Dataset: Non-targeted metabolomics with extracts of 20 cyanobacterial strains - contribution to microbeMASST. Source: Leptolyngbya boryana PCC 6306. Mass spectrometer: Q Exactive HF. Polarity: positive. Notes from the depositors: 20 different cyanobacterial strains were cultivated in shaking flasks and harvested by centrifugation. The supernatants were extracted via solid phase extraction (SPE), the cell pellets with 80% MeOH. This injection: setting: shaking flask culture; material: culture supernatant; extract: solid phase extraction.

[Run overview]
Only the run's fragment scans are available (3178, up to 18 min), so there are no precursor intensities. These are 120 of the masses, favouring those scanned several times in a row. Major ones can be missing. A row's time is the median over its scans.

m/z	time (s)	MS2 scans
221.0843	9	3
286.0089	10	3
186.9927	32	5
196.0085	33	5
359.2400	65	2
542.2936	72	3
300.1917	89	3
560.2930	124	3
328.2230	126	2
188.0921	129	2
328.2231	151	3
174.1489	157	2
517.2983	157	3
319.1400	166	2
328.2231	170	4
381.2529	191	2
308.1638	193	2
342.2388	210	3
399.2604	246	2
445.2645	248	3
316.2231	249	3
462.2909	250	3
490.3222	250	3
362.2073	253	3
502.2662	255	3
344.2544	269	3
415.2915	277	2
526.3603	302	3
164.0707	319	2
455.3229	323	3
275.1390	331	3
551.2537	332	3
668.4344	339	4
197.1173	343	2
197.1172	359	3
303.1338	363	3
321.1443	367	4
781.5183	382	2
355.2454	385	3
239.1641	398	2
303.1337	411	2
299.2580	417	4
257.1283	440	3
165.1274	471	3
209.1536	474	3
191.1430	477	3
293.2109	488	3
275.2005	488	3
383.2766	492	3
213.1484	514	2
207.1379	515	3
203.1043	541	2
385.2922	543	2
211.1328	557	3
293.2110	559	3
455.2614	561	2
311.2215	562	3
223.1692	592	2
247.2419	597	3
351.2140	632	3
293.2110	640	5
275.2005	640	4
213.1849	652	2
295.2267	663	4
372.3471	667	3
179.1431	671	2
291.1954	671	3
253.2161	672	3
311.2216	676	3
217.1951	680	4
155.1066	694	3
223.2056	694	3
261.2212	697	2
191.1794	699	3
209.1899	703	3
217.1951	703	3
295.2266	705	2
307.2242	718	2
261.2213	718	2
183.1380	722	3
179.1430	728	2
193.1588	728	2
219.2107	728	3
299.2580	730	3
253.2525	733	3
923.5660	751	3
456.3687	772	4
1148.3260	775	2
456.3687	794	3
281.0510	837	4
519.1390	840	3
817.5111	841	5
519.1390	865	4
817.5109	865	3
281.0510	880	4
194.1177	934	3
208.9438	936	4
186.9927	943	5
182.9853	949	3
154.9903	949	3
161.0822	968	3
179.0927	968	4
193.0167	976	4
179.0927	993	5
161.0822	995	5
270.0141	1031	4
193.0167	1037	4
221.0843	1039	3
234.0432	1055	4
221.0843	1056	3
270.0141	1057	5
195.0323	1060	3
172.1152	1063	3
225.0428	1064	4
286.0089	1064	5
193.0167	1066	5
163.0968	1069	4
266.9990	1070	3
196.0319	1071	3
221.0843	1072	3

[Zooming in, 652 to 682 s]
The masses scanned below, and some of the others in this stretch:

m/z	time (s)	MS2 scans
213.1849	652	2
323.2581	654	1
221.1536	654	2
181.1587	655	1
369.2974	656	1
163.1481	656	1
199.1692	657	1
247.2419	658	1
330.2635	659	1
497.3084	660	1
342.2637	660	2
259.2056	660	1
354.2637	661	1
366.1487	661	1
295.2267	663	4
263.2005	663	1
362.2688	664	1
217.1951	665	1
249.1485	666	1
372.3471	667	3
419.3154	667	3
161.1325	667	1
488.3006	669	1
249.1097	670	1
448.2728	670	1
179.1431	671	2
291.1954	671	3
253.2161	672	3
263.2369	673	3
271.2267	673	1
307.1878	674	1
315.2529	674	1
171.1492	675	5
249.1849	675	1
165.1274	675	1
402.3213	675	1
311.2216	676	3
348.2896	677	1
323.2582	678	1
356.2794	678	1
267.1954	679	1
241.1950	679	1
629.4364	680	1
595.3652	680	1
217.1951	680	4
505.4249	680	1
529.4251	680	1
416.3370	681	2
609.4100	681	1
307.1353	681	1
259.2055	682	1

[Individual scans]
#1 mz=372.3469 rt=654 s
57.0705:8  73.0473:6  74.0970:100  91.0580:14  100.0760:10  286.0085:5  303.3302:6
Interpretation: The ion is C22H46NO3+. Confidence 0.96.
Peak formulas, by exact mass:
- 57.0705 C4H9+
- 74.0970 C4H12N+
- 100.0760 C5H10NO+

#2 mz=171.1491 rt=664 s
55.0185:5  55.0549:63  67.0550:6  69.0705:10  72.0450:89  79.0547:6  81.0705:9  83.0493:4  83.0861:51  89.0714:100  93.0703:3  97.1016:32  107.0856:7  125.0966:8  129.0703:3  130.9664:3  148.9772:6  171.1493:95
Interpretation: Likely formula C9H18N2O ([M+H]+, ion C9H19N2O+). Confidence 0.89.
Peak formulas, by exact mass:
- 55.0185 C3H3O+ loss of C6H16N2
- 55.0549 C4H7+ loss of C5H12N2O
- 67.0550 C5H7+ loss of C4H12N2O
- 69.0705 C5H9+ loss of C4H10N2O
- 72.0450 C3H6NO+ loss of C6H13N
- 79.0547 C6H7+
- 81.0705 C6H9+ loss of C3H10N2O
- 83.0861 C6H11+ loss of C3H8N2O
- 89.0714 C3H9N2O+ loss of C6H10
- 97.1016 C7H13+ loss of C2H6N2O
- 107.0856 C8H11+
- 125.0966 C8H13O+ loss of CH6N2
- 171.1493 C9H19N2O+ (precursor)
Chance of each structure for C9H18N2O [M+H]+:
- 3-Cyclohexyl-1,1-dimethylurea, CN(C)C(=O)NC1CCCCC1 (0.48)
- not listed (0.52)

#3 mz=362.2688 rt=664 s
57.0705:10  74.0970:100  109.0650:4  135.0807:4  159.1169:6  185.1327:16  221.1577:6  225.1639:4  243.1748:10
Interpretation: The ion is C22H36NO3+. Confidence 1.00.
Peak formulas, by exact mass:
- 57.0705 C4H9+
- 74.0970 C4H12N+
- 159.1169 C12H15+
- 185.1327 C14H17+ loss of C8H19NO3
- 243.1748 C17H23O+ loss of C5H13NO2

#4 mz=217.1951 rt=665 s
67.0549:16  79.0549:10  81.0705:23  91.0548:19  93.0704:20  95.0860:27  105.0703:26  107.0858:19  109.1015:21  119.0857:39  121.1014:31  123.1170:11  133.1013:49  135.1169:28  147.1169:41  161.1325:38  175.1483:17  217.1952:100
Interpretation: The ion is C16H25+. Confidence 1.00.
Peak formulas, by exact mass:
- 67.0549 C5H7+ loss of C11H18
- 79.0549 C6H7+ loss of C10H18
- 81.0705 C6H9+ loss of C10H16
- 91.0548 C7H7+ loss of C9H18
- 93.0704 C7H9+ loss of C9H16
- 95.0860 C7H11+ loss of C9H14
- 105.0703 C8H9+ loss of C8H16
- 107.0858 C8H11+ loss of C8H14
- 109.1015 C8H13+ loss of C8H12
- 119.0857 C9H11+ loss of C7H14
- 121.1014 C9H13+ loss of C7H12
- 123.1170 C9H15+ loss of C7H10
- 133.1013 C10H13+ loss of C6H12
- 135.1169 C10H15+ loss of C6H10
- 147.1169 C11H15+ loss of C5H10
- 161.1325 C12H17+ loss of C4H8
- 175.1483 C13H19+ loss of C3H6
- 217.1952 C16H25+ (precursor)

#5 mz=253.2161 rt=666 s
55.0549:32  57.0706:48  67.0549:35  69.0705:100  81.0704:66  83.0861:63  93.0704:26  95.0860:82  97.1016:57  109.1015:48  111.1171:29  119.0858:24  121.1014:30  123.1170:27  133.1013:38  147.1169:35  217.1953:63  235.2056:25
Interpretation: The ion is C16H29O2+. Confidence 1.00. Likely class: Fatty Acyls.
Peak formulas, by exact mass:
- 55.0549 C4H7+ loss of C12H22O2
- 57.0706 C4H9+ loss of C12H20O2
- 67.0549 C5H7+ loss of C11H22O2
- 69.0705 C5H9+ loss of C11H20O2
- 81.0704 C6H9+ loss of C10H20O2
- 83.0861 C6H11+ loss of C10H18O2
- 93.0704 C7H9+ loss of C9H20O2
- 95.0860 C7H11+ loss of C9H18O2
- 97.1016 C7H13+ loss of C9H16O2
- 109.1015 C8H13+ loss of C8H16O2
- 111.1171 C8H15+ loss of C8H14O2
- 119.0858 C9H11+
- 121.1014 C9H13+ loss of C7H16O2
- 123.1170 C9H15+ loss of C7H14O2
- 133.1013 C10H13+
- 217.1953 C16H25+ loss of 2 H2O
- 235.2056 C16H27O+ loss of H2O

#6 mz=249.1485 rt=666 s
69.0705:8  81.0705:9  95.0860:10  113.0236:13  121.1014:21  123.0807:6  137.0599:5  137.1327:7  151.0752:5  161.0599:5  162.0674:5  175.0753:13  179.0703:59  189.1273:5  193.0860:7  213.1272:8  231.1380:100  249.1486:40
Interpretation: Likely formula C15H20O3 ([M+H]+, ion C15H21O3+). Confidence 0.77.
Peak formulas, by exact mass:
- 69.0705 C5H9+ loss of C10H12O3
- 81.0705 C6H9+ loss of C9H12O3
- 95.0860 C7H11+ loss of C8H10O3
- 113.0236 C5H5O3+ loss of C10H16
- 121.1014 C9H13+ loss of C6H8O3
- 123.0807 C8H11O+ loss of C7H10O2
- 137.0599 C8H9O2+ loss of C7H12O
- 137.1327 C10H17+ loss of C5H4O3
- 151.0752 C9H11O2+ loss of C6H10O
- 161.0599 C10H9O2+ loss of C5H12O
- 175.0753 C11H11O2+ loss of C4H10O
- 179.0703 C10H11O3+ loss of C5H10
- 189.1273 C13H17O+ loss of C2H4O2
- 193.0860 C11H13O3+ loss of C4H8
- 213.1272 C15H17O+ loss of 2 H2O
- 231.1380 C15H19O2+ loss of H2O
- 249.1486 C15H21O3+ (precursor)

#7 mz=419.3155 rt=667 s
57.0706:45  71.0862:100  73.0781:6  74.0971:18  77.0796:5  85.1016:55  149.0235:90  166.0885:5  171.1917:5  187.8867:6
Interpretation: Low-mass fragments fit 149.0235 C8H5O3+, 85.1016 C6H13+, 74.0971 C4H12N+, 71.0862 C5H11+.

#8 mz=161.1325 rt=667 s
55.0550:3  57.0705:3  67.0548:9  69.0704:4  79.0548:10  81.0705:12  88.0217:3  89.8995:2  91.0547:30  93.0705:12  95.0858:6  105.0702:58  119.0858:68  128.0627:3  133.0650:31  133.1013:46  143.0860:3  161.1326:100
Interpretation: The ion is C12H17+. Confidence 1.00.
Peak formulas, by exact mass:
- 57.0705 C4H9+ loss of C8H8
- 67.0548 C5H7+ loss of C7H10
- 69.0704 C5H9+ loss of C7H8
- 79.0548 C6H7+ loss of C6H10
- 81.0705 C6H9+ loss of C6H8
- 91.0547 C7H7+ loss of C5H10
- 93.0705 C7H9+ loss of C5H8
- 95.0858 C7H11+ loss of C5H6
- 105.0702 C8H9+ loss of C4H8
- 119.0858 C9H11+ loss of C3H6
- 133.1013 C10H13+ loss of C2H4
- 161.1326 C12H17+ (precursor)

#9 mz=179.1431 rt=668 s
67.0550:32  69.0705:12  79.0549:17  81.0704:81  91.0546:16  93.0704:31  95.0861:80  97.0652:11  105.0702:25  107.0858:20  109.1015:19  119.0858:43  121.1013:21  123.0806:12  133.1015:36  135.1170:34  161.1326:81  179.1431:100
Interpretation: The ion is C12H19O+. Confidence 1.00.
Peak formulas, by exact mass:
- 67.0550 C5H7+ loss of C7H12O
- 69.0705 C5H9+ loss of C7H10O
- 79.0549 C6H7+ loss of C6H12O
- 81.0704 C6H9+ loss of C6H10O
- 91.0546 C7H7+ loss of C5H12O
- 93.0704 C7H9+ loss of C5H10O
- 95.0861 C7H11+ loss of C5H8O
- 97.0652 C6H9O+ loss of C6H10
- 105.0702 C8H9+ loss of C4H10O
- 107.0858 C8H11+ loss of C4H8O
- 109.1015 C8H13+ loss of C4H6O
- 119.0858 C9H11+ loss of C3H8O
- 121.1013 C9H13+ loss of C3H6O
- 123.0806 C8H11O+ loss of C4H8
- 133.1015 C10H13+ loss of C2H6O
- 135.1170 C10H15+ loss of C2H4O
- 161.1326 C12H17+ loss of H2O
- 179.1431 C12H19O+ (precursor)

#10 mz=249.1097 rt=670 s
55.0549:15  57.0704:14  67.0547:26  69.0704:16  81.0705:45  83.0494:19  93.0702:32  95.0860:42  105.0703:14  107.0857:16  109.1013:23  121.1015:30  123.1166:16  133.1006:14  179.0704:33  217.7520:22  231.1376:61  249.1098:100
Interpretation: Likely formula C12H18O4 ([M+Na]+, ion C12H18NaO4+). This scan alone may not settle the call. Confidence 0.84.
Peak formulas, by exact mass:
- 55.0549 C4H7+ loss of C8H11NaO4
- 57.0704 C4H9+ loss of C8H9NaO4
- 67.0547 C5H7+ loss of C7H11NaO4
- 69.0704 C5H9+ loss of C7H9NaO4
- 81.0705 C6H9+ loss of C6H9NaO4
- 83.0494 C5H7O+ loss of C7H11NaO3
- 93.0702 C7H9+ loss of C5H9NaO4
- 95.0860 C7H11+ loss of C5H7NaO4
- 105.0703 C8H9+ loss of C4H9NaO4
- 107.0857 C8H11+ loss of C4H7NaO4
- 109.1013 C8H13+ loss of C4H5NaO4
- 121.1015 C9H13+ loss of C3H5NaO4
- 123.1166 C9H15+ loss of C3H3NaO4
- 133.1006 C10H13+ loss of C2H5NaO4
- 179.0704 C10H11O3+
- 249.1098 C12H18NaO4+ (precursor)

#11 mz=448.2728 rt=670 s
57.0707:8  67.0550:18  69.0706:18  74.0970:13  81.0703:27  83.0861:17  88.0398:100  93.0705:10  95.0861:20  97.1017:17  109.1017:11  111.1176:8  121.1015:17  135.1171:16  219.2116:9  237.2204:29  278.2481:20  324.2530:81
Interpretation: Low-mass fragments fit 135.1171 C10H15+, 121.1015 C9H13+, 111.1176 C8H15+, 109.1017 C8H13+, 97.1017 C7H13+, 95.0861 C7H11+, 93.0705 C7H9+, 88.0398 C3H6NO2+, 83.0861 C6H11+, 81.0703 C6H9+, 74.0970 C4H12N+.

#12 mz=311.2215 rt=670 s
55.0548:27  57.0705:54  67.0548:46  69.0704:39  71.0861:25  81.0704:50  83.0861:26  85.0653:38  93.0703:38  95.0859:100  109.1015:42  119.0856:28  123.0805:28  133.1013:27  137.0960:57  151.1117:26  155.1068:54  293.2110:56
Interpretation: The ion is C18H31O4+. Confidence 1.00.
Peak formulas, by exact mass:
- 55.0548 C4H7+
- 57.0705 C4H9+
- 67.0548 C5H7+
- 69.0704 C5H9+
- 71.0861 C5H11+
- 81.0704 C6H9+
- 83.0861 C6H11+
- 85.0653 C5H9O+
- 93.0703 C7H9+
- 95.0859 C7H11+
- 109.1015 C8H13+
- 119.0856 C9H11+ loss of C9H20O4
- 123.0805 C8H11O+ loss of C10H20O3
- 133.1013 C10H13+ loss of C8H18O4
- 137.0960 C9H13O+ loss of C9H18O3
- 151.1117 C10H15O+ loss of C8H16O3
- 155.1068 C9H15O2+ loss of C9H16O2

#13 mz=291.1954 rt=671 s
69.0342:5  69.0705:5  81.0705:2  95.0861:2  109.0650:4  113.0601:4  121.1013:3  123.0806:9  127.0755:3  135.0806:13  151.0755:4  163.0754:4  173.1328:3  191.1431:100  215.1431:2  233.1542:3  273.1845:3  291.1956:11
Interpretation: The ion is C18H27O3+. Confidence 0.99.
Peak formulas, by exact mass:
- 69.0342 C4H5O+
- 69.0705 C5H9+
- 113.0601 C6H9O2+ loss of C12H18O
- 123.0806 C8H11O+ loss of C10H16O2
- 135.0806 C9H11O+ loss of C9H16O2
- 151.0755 C9H11O2+ loss of C9H16O
- 191.1431 C13H19O+ loss of C5H8O2
- 291.1956 C18H27O3+ (precursor)

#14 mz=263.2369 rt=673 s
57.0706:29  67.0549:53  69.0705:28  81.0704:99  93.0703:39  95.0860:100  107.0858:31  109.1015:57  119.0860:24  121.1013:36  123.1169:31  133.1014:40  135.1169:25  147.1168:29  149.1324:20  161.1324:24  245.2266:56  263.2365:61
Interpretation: The ion is C18H31O+. Confidence 1.00. Likely class: Fatty Acyls.
Peak formulas, by exact mass:
- 57.0706 C4H9+
- 67.0549 C5H7+ loss of C13H24O
- 69.0705 C5H9+ loss of C13H22O
- 81.0704 C6H9+ loss of C12H22O
- 93.0703 C7H9+ loss of C11H22O
- 95.0860 C7H11+ loss of C11H20O
- 107.0858 C8H11+ loss of C10H20O
- 109.1015 C8H13+ loss of C10H18O
- 119.0860 C9H11+ loss of C9H20O
- 121.1013 C9H13+ loss of C9H18O
- 123.1169 C9H15+ loss of C9H16O
- 133.1014 C10H13+ loss of C8H18O
- 135.1169 C10H15+ loss of C8H16O
- 147.1168 C11H15+ loss of C7H16O
- 149.1324 C11H17+ loss of C7H14O
- 161.1324 C12H17+ loss of C6H14O
- 245.2266 C18H29+ loss of H2O
- 263.2365 C18H31O+ (precursor)

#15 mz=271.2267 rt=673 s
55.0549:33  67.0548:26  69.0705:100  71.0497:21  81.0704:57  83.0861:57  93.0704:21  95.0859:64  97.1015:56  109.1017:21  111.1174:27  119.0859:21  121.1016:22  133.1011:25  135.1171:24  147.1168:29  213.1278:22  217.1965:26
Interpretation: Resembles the [M+H]+ spectrum of FA 18:1;O2 (m/z 315.2530); the precursor differs by -C2H4O. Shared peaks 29, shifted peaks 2. Ion C16H31O3+, neutral C16H30O3. The link is tentative.
Peak formulas, by exact mass:
- 55.0549 C4H7+
- 67.0548 C5H7+
- 69.0705 C5H9+
- 71.0497 C4H7O+
- 81.0704 C6H9+ loss of C10H22O3
- 83.0861 C6H11+ loss of C10H20O3
- 93.0704 C7H9+
- 95.0859 C7H11+ loss of C9H20O3
- 97.1015 C7H13+ loss of C9H18O3
- 109.1017 C8H13+ loss of C8H18O3
- 119.0859 C9H11+
- 121.1016 C9H13+
- 135.1171 C10H15+
- 147.1168 C11H15+
- 217.1965 C16H25+ loss of 3 H2O

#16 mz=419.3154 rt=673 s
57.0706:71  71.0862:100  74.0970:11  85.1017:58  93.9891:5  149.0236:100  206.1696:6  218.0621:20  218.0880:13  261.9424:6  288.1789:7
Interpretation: Low-mass fragments fit 85.1017 C6H13+, 74.0970 C4H12N+, 71.0862 C5H11+.

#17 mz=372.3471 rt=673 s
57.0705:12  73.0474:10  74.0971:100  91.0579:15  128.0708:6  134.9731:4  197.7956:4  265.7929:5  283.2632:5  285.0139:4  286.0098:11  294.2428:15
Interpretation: The ion is C22H46NO3+. Confidence 0.96.
Peak formulas, by exact mass:
- 57.0705 C4H9+
- 74.0971 C4H12N+
- 128.0708 C6H10NO2+
- 283.2632 C18H35O2+ loss of C4H11NO

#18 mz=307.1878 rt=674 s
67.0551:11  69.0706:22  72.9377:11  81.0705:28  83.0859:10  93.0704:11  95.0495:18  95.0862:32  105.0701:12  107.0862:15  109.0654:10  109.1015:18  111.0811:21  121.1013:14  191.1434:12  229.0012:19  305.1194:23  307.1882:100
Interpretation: Low-mass fragments fit 121.1013 C9H13+, 111.0811 C7H11O+, 109.1015 C8H13+, 109.0654 C7H9O+, 107.0862 C8H11+, 105.0701 C8H9+, 95.0862 C7H11+, 95.0495 C6H7O+, 93.0704 C7H9+, 83.0859 C6H11+, 81.0705 C6H9+.

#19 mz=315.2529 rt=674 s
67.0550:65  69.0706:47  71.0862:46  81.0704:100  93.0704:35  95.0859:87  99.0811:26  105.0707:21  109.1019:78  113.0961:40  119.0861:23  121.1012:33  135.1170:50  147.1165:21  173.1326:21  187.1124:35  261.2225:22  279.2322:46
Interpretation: Likely formula C18H34O4 ([M+H]+, ion C18H35O4+). Confidence 0.84.
Peak formulas, by exact mass:
- 67.0550 C5H7+
- 69.0706 C5H9+
- 71.0862 C5H11+
- 81.0704 C6H9+
- 93.0704 C7H9+
- 95.0859 C7H11+
- 99.0811 C6H11O+
- 105.0707 C8H9+
- 109.1019 C8H13+
- 113.0961 C7H13O+
- 119.0861 C9H11+
- 121.1012 C9H13+
- 135.1170 C10H15+
- 147.1165 C11H15+
- 173.1326 C13H17+
- 261.2225 C18H29O+ loss of 3 H2O
- 279.2322 C18H31O2+ loss of 2 H2O

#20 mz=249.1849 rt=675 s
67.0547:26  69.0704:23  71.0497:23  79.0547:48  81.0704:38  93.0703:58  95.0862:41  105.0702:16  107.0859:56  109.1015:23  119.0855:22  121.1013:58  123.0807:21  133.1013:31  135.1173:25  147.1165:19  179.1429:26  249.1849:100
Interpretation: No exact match. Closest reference: FA 18:3;O ([M+H-H2O]+ 277.2162), shifted by -28.0313 (-C2H4). 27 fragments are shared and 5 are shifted. Ion formula C16H25O2+. The link is tentative.
Peak formulas, by exact mass:
- 67.0547 C5H7+ loss of C11H18O2
- 69.0704 C5H9+ loss of C11H16O2
- 71.0497 C4H7O+ loss of C12H18O
- 79.0547 C6H7+ loss of C10H18O2
- 81.0704 C6H9+ loss of C10H16O2
- 93.0703 C7H9+ loss of C9H16O2
- 95.0862 C7H11+ loss of C9H14O2
- 105.0702 C8H9+ loss of C8H16O2
- 107.0859 C8H11+ loss of C8H14O2
- 109.1015 C8H13+ loss of C8H12O2
- 119.0855 C9H11+ loss of C7H14O2
- 121.1013 C9H13+ loss of C7H12O2
- 123.0807 C8H11O+ loss of C8H14O
- 133.1013 C10H13+ loss of C6H12O2
- 135.1173 C10H15+ loss of C6H10O2
- 147.1165 C11H15+ loss of C5H10O2
- 179.1429 C12H19O+ loss of C4H6O
- 249.1849 C16H25O2+ (precursor)

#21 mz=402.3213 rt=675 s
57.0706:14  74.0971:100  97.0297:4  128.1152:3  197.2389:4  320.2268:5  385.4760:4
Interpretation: Best ion formula, uncertain: C22H44NO5+. Confidence 0.77.
Peak formulas, by exact mass:
- 57.0706 C4H9+
- 74.0971 C4H12N+

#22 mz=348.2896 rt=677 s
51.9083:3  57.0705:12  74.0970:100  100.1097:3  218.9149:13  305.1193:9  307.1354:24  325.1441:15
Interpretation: The ion is C22H38NO2+. Confidence 0.97.
Peak formulas, by exact mass:
- 57.0705 C4H9+
- 74.0970 C4H12N+

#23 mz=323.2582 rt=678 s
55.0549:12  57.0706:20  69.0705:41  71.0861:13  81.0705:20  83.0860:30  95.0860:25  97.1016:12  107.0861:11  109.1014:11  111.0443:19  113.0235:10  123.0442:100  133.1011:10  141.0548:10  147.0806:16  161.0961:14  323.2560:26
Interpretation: The ion is C20H35O3+. Confidence 1.00.
Peak formulas, by exact mass:
- 55.0549 C4H7+
- 57.0706 C4H9+
- 69.0705 C5H9+
- 71.0861 C5H11+
- 81.0705 C6H9+
- 83.0860 C6H11+
- 95.0860 C7H11+
- 97.1016 C7H13+
- 107.0861 C8H11+
- 109.1014 C8H13+
- 111.0443 C6H7O2+
- 113.0235 C5H5O3+
- 123.0442 C7H7O2+
- 133.1011 C10H13+ loss of C10H22O3
- 141.0548 C7H9O3+ loss of C13H26
- 147.0806 C10H11O+
- 161.0961 C11H13O+
- 323.2560 C20H35O3+ (precursor)

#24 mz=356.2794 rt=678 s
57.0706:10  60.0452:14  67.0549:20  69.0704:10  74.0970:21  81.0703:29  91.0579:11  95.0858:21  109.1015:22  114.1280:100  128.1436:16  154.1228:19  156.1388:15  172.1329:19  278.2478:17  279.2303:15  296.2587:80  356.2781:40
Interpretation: The ion is C20H38NO4+. Confidence 0.99.
Peak formulas, by exact mass:
- 57.0706 C4H9+
- 60.0452 C2H6NO+
- 67.0549 C5H7+
- 69.0704 C5H9+
- 74.0970 C4H12N+
- 81.0703 C6H9+
- 95.0858 C7H11+
- 109.1015 C8H13+
- 114.1280 C7H16N+
- 128.1436 C8H18N+
- 154.1228 C9H16NO+
- 156.1388 C9H18NO+
- 172.1329 C9H18NO2+ loss of C11H20O2
- 278.2478 C18H32NO+ loss of C2H6O3
- 296.2587 C18H34NO2+ loss of C2H4O2
- 356.2781 C20H38NO4+ (precursor)

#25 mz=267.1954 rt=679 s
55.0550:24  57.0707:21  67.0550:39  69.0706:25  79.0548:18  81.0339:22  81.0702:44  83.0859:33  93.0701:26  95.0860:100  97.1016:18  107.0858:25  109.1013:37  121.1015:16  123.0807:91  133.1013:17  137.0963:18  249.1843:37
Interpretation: Level 3: related to FA 18:3;O, with -C2H4 (-28.0313 Da). 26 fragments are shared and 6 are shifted. Ion C16H27O3+, neutral C16H26O3. Reads as C2H4 fewer (chain two carbons shorter). The scaffold is a hypothesis.
Peak formulas, by exact mass:
- 55.0550 C4H7+
- 57.0707 C4H9+
- 67.0550 C5H7+
- 69.0706 C5H9+ loss of C11H18O3
- 79.0548 C6H7+ loss of C10H20O3
- 81.0339 C5H5O+ loss of C11H22O2
- 81.0702 C6H9+ loss of C10H18O3
- 83.0859 C6H11+ loss of C10H16O3
- 93.0701 C7H9+ loss of C9H18O3
- 95.0860 C7H11+ loss of C9H16O3
- 97.1016 C7H13+ loss of C9H14O3
- 107.0858 C8H11+ loss of C8H16O3
- 109.1013 C8H13+ loss of C8H14O3
- 121.1015 C9H13+ loss of C7H14O3
- 123.0807 C8H11O+ loss of C8H16O2
- 133.1013 C10H13+ loss of C6H14O3
- 137.0963 C9H13O+ loss of C7H14O2

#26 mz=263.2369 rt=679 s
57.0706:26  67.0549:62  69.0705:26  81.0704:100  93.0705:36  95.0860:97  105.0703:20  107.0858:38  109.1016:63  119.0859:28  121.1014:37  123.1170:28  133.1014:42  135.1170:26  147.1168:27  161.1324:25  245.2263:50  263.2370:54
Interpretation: The ion is C18H31O+. Confidence 1.00.
Peak formulas, by exact mass:
- 57.0706 C4H9+
- 67.0549 C5H7+ loss of C13H24O
- 69.0705 C5H9+ loss of C13H22O
- 81.0704 C6H9+ loss of C12H22O
- 93.0705 C7H9+ loss of C11H22O
- 95.0860 C7H11+ loss of C11H20O
- 105.0703 C8H9+ loss of C10H22O
- 107.0858 C8H11+ loss of C10H20O
- 109.1016 C8H13+ loss of C10H18O
- 119.0859 C9H11+ loss of C9H20O
- 121.1014 C9H13+ loss of C9H18O
- 123.1170 C9H15+ loss of C9H16O
- 133.1014 C10H13+ loss of C8H18O
- 135.1170 C10H15+ loss of C8H16O
- 147.1168 C11H15+ loss of C7H16O
- 161.1324 C12H17+ loss of C6H14O
- 245.2263 C18H29+ loss of H2O
- 263.2370 C18H31O+ (precursor)

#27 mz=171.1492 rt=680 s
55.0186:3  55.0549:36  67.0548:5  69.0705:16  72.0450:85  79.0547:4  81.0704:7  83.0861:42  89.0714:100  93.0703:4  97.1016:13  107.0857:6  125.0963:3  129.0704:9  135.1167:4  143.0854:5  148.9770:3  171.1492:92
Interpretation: Likely formula C9H18N2O ([M+H]+, ion C9H19N2O+). Confidence 0.90.
Peak formulas, by exact mass:
- 55.0549 C4H7+ loss of C5H12N2O
- 67.0548 C5H7+ loss of C4H12N2O
- 69.0705 C5H9+ loss of C4H10N2O
- 72.0450 C3H6NO+ loss of C6H13N
- 79.0547 C6H7+
- 81.0704 C6H9+ loss of C3H10N2O
- 83.0861 C6H11+ loss of C3H8N2O
- 89.0714 C3H9N2O+ loss of C6H10
- 97.1016 C7H13+ loss of C2H6N2O
- 107.0857 C8H11+
- 171.1492 C9H19N2O+ (precursor)
Chance of each structure for C9H18N2O [M+H]+:
- 3-Cyclohexyl-1,1-dimethylurea, CN(C)C(=O)NC1CCCCC1 (0.48)
- not listed (0.52)

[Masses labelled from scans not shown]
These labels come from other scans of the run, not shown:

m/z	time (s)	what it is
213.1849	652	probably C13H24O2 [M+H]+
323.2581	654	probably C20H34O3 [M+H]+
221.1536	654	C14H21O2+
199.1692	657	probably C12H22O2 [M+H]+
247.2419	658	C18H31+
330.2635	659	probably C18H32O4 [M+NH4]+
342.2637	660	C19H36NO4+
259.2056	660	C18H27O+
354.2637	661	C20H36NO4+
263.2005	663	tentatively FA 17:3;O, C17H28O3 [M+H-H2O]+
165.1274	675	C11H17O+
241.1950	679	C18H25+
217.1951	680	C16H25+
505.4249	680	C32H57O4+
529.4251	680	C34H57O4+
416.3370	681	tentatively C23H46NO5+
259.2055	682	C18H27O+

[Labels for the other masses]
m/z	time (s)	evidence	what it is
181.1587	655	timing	probably [M+H-H2O]+ of the molecule that gives 199.1692 (C12H22O2)
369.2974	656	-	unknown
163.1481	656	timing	probably [M+H-2H2O]+ of the molecule that gives 199.1692 (C12H22O2)
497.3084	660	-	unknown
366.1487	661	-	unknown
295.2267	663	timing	probably [M+H-H2O]+ of the molecule that gives 330.2635 (C18H32O4)
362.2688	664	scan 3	C22H36NO3+
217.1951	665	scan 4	C16H25+
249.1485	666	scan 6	probably C15H20O3 [M+H]+
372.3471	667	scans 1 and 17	C22H46NO3+
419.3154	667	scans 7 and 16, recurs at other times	unknown (perhaps background, or a peak's tail)
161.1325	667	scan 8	C12H17+
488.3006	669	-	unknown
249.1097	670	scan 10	probably C12H18O4 [M+Na]+
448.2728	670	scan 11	unknown
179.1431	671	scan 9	C12H19O+
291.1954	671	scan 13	C18H27O3+
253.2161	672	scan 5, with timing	probably [M+H-H2O]+ of the molecule that gives 271.2267 (C16H30O3)
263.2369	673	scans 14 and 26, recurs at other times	C18H31O+ (perhaps background, or a peak's tail)
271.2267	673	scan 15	probably C16H30O3 [M+H]+
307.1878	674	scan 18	unknown
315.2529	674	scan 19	probably C18H34O4 [M+H]+
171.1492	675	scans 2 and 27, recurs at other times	probably C9H18N2O [M+H]+ (perhaps background, or a peak's tail)
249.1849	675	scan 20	C16H25O2+
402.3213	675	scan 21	tentatively C22H44NO5+
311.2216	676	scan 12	C18H31O4+
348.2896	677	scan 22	C22H38NO2+
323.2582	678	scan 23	C20H35O3+
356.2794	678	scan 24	C20H38NO4+
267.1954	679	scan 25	C16H27O3+
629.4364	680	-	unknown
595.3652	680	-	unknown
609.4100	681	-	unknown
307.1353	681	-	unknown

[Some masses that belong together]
- At 657 s, 3 masses probably come from one molecule, C12H22O2: 199.1692 [M+H]+, 181.1587 [M+H-H2O]+ and 163.1481 [M+H-2H2O]+.
- At 659 s, 2 masses probably come from one molecule, C18H32O4: 330.2635 [M+NH4]+ and 295.2267 [M+H-H2O]+.
- At 673 s, 2 masses probably come from one molecule, C16H30O3: 271.2267 [M+H]+ and 253.2161 [M+H-H2O]+.